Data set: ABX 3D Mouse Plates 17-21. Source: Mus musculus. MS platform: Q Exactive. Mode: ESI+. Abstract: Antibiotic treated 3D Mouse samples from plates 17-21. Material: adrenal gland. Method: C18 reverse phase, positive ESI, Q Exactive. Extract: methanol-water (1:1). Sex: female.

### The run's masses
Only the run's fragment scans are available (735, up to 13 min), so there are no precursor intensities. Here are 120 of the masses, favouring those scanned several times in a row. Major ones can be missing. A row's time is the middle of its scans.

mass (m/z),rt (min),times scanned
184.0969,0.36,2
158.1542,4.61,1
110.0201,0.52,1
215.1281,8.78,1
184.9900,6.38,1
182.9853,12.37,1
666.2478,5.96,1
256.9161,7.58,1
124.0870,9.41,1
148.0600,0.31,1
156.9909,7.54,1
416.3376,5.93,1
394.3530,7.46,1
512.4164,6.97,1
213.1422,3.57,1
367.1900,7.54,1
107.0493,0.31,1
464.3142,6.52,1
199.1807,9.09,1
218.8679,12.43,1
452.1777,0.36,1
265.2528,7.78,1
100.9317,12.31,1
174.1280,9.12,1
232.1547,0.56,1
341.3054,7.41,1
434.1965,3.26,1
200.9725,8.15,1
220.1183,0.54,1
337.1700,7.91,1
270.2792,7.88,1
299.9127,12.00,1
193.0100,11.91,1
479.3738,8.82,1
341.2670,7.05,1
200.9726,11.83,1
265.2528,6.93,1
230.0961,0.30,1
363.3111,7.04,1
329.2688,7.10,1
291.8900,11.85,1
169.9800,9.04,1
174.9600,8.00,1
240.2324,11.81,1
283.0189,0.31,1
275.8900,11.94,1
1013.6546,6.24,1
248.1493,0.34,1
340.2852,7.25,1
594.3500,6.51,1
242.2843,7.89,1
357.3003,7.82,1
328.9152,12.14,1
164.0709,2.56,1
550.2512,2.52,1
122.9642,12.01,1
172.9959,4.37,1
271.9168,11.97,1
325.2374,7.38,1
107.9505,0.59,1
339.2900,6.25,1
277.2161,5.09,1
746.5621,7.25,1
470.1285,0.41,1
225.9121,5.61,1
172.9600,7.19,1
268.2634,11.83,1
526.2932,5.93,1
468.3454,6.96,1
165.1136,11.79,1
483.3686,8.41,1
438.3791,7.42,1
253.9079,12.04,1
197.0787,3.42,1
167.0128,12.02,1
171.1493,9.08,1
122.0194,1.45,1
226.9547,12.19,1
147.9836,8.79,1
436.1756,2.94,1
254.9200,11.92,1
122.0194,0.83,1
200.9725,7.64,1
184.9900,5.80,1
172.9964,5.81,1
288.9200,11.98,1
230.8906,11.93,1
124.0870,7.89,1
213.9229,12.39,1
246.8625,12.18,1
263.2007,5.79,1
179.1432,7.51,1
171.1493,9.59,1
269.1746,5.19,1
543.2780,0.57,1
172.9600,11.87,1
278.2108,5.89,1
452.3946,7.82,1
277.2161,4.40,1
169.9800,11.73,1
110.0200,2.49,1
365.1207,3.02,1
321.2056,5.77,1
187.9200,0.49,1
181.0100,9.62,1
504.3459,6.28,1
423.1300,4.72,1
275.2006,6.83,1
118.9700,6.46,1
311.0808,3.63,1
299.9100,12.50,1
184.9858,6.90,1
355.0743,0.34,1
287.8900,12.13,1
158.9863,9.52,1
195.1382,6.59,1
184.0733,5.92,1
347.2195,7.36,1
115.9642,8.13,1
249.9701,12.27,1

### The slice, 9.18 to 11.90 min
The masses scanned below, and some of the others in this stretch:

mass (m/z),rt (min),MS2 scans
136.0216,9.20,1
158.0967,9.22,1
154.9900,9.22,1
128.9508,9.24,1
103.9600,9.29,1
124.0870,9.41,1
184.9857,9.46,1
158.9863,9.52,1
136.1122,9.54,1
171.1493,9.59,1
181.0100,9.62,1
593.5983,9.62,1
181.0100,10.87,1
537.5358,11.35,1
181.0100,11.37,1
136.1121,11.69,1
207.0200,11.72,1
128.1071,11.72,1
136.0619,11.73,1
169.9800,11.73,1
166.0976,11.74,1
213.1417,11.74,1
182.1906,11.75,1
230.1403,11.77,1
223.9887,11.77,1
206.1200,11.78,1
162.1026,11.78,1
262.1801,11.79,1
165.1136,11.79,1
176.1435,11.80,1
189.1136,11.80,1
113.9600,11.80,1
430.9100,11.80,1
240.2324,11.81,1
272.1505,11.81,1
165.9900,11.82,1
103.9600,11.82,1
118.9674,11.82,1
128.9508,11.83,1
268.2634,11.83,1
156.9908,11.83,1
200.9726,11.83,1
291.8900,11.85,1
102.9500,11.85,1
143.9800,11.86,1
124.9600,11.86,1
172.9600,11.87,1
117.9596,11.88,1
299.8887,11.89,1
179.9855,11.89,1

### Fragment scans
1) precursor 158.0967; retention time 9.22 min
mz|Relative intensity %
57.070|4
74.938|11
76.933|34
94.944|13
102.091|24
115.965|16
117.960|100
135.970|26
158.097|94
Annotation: Likely inorganic or metal-containing ion.

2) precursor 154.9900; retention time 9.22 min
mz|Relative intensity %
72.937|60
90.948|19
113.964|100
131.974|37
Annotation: Likely inorganic or metal-containing ion.

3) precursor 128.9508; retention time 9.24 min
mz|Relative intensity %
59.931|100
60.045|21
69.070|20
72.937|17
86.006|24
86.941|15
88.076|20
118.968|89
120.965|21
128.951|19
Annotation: Likely inorganic or metal-containing ion.

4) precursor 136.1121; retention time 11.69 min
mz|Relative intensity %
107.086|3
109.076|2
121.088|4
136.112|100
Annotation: Composition C9H14N+; not identified further.

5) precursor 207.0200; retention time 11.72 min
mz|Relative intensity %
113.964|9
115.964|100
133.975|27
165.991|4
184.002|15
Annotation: Likely inorganic or metal-containing ion. A better scan would help confirm this.

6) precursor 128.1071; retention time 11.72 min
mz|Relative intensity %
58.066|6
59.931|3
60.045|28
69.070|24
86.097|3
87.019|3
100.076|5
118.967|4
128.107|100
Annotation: Assigned product ions: 69.070 C5H9+, 60.045 C2H6NO+. Composition C7H14NO+; not identified further.
Ranked candidates for C7H13NO [M+H]+:
N-cyclopentylacetamide, CC(=O)NC1CCCC1 (17%)
2,4,4-trimethyl-5,6-dihydro-1,3-oxazine, CC1=NC(C)(C)CCO1 (4%)
other (79%)

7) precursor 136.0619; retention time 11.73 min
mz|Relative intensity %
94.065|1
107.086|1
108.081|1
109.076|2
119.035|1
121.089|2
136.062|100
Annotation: Mass differences fit NH3 to 119.035. Composition C5H6N5+; not identified further.

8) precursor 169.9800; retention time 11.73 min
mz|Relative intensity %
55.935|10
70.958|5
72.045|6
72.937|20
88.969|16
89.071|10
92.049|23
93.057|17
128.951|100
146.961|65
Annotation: Likely inorganic or metal-containing ion.

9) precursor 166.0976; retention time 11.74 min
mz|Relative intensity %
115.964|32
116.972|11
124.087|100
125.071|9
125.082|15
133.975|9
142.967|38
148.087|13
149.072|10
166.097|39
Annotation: Mass differences fit NH3 to 149.072, H2O to 148.087, C2H2O to 124.087. Likely formula C8H11N3O ([M+H]+, ion C8H12N3O+).

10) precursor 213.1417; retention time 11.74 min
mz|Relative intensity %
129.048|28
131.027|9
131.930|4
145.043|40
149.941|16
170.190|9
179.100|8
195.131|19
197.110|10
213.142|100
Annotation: Mass differences fit H2O to 195.131.

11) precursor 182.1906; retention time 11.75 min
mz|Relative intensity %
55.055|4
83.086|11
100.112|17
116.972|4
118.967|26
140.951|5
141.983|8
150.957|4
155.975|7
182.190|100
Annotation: Composition C12H24N+; not identified further.

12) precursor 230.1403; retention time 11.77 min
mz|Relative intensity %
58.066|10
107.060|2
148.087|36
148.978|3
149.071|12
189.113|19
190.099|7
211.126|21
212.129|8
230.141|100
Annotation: Ion formula probably C12H16N5+.

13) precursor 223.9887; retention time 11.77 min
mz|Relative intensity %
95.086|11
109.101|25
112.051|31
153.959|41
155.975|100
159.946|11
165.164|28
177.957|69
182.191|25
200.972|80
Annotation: Likely inorganic or metal-containing ion.

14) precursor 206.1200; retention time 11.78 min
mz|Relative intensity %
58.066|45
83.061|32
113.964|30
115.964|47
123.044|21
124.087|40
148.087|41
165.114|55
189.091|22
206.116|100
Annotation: Fragments with one fitting formula: 58.066 C3H8N+.

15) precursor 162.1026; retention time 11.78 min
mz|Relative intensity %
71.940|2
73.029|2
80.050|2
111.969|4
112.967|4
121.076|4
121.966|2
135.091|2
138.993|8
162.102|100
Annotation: Likely inorganic or metal-containing ion. A better scan would help confirm this.

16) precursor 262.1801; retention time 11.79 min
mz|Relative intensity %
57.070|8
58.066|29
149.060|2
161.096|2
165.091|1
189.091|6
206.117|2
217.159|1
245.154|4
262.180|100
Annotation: Fragments: 189.091 C12H13O2+, 58.066 C3H8N+, 57.070 C4H9+. Composition C16H24NO2+; not identified further.

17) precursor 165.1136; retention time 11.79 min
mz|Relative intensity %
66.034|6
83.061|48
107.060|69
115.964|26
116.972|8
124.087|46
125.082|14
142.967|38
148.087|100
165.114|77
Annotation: Composition C8H13N4+; not identified further.

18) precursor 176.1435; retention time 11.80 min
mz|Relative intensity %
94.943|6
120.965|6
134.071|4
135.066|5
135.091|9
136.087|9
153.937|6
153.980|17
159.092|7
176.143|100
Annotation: Ion formula probably C12H18N+. A better scan would help confirm this.

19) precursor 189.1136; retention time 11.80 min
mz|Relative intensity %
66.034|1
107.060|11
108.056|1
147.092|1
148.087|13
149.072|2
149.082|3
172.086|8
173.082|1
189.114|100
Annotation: Fragment formulas: 172.086 C10H10N3+, 148.087 C8H10N3+, 107.060 C6H7N2+. Composition C10H13N4+; not identified further.

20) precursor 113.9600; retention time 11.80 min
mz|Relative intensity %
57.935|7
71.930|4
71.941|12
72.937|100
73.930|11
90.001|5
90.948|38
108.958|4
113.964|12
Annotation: Likely inorganic or metal-containing ion.

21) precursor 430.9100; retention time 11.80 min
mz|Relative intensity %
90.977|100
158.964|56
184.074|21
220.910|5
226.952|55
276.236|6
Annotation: Likely salt cluster ion.

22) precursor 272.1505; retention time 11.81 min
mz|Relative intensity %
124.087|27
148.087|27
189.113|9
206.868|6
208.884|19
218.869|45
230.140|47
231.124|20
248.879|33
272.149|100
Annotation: Composition C14H18N5O+; not identified further. This ion alone may not settle the call.

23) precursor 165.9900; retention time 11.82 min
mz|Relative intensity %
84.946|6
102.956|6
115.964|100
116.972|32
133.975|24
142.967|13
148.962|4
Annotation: Likely inorganic or metal-containing ion.

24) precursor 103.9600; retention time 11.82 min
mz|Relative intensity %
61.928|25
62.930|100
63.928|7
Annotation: Likely inorganic or metal-containing ion.

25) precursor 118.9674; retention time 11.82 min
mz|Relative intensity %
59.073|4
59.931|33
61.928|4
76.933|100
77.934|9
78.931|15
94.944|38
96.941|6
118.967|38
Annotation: Likely inorganic or metal-containing ion.

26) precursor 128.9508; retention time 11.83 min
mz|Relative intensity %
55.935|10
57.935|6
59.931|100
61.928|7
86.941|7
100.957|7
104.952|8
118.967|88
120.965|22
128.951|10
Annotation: Likely inorganic or metal-containing ion.

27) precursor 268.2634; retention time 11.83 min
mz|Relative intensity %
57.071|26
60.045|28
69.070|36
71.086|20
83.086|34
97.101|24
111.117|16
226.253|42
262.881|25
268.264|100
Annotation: Mass differences fit C2H2O to 226.253. Peaks explained: 226.253 C15H32N+, 69.070 C5H9+. Likely formula C17H33NO ([M+H]+, ion C17H34NO+).
Ranked candidates for C17H33NO [M+H]+:
N-[(E)-pentadec-2-enyl]acetamide, CCCCCCCCCCCCC=CCNC(C)=O (26%)
other (74%)

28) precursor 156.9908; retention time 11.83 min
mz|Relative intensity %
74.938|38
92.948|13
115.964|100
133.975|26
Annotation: Likely inorganic or metal-containing ion.

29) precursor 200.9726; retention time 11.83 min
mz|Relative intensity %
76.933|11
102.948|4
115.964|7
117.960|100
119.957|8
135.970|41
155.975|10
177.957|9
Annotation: Likely inorganic or metal-containing ion.

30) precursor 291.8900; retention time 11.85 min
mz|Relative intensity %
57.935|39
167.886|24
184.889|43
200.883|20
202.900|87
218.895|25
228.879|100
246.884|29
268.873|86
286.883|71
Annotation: Likely inorganic or metal-containing ion.

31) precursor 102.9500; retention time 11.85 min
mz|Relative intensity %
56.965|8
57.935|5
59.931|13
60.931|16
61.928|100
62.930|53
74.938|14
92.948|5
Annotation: Likely inorganic or metal-containing ion.

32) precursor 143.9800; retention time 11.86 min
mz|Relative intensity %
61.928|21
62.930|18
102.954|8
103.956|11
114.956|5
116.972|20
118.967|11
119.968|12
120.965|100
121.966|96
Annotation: Likely inorganic or metal-containing ion.

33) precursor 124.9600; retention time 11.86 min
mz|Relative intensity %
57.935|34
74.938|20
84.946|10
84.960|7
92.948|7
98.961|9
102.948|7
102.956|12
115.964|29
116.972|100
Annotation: Likely inorganic or metal-containing ion.

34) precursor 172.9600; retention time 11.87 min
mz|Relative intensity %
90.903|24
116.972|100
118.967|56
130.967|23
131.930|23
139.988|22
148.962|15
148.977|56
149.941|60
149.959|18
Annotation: Likely inorganic or metal-containing ion.

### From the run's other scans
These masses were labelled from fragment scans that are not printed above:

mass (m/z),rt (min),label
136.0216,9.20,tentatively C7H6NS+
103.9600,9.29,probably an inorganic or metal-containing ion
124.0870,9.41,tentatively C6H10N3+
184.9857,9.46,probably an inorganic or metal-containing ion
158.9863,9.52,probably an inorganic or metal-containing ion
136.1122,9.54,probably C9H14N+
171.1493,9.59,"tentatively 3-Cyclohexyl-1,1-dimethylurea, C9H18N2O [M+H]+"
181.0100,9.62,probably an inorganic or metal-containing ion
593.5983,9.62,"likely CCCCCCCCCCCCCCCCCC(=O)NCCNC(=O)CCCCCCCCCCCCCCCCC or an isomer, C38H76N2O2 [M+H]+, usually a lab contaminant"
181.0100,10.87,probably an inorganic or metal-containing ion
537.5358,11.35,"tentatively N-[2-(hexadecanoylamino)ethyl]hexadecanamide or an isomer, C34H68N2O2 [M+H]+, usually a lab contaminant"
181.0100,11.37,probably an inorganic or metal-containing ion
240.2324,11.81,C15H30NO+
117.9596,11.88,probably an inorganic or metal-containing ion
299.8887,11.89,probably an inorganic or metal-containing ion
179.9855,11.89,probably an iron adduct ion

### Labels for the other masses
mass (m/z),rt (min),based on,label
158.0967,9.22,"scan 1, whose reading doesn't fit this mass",not assigned
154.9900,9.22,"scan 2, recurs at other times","probably an inorganic or metal-containing ion (perhaps background, or a peak's tail)"
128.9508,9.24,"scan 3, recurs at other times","probably an inorganic or metal-containing ion (perhaps background, or a peak's tail)"
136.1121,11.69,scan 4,C9H14N+
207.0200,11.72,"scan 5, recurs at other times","probably an inorganic or metal-containing ion (perhaps background, or a peak's tail)"
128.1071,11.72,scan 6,C7H14NO+
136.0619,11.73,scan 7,probably C5H6N5+
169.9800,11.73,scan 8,probably an inorganic or metal-containing ion
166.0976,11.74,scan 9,probably C8H11N3O [M+H]+
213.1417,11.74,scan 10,not assigned
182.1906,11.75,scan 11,probably C12H24N+
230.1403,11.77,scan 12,tentatively C12H16N5+
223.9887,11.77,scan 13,probably an inorganic or metal-containing ion
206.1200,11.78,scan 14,not assigned
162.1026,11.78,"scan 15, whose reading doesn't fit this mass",not assigned
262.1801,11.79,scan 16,C16H24NO2+
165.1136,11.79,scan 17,C8H13N4+
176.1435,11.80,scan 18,tentatively C12H18N+
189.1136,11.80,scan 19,C10H13N4+
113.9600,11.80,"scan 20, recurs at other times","probably an inorganic or metal-containing ion (perhaps background, or a peak's tail)"
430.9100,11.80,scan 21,probably a salt cluster ion
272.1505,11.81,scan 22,probably C14H18N5O+
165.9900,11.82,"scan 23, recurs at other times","probably an inorganic or metal-containing ion (perhaps background, or a peak's tail)"
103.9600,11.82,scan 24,probably an inorganic or metal-containing ion
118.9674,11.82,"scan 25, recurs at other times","probably an inorganic or metal-containing ion (perhaps background, or a peak's tail)"
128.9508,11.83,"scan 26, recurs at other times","probably an inorganic or metal-containing ion (perhaps background, or a peak's tail)"
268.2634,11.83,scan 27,probably C17H33NO [M+H]+
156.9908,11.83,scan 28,probably an inorganic or metal-containing ion
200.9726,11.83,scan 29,probably an inorganic or metal-containing ion
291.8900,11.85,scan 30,probably an inorganic or metal-containing ion
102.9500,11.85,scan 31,probably an inorganic or metal-containing ion
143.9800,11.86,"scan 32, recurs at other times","probably an inorganic or metal-containing ion (perhaps background, or a peak's tail)"
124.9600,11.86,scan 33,probably an inorganic or metal-containing ion
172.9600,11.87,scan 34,probably an inorganic or metal-containing ion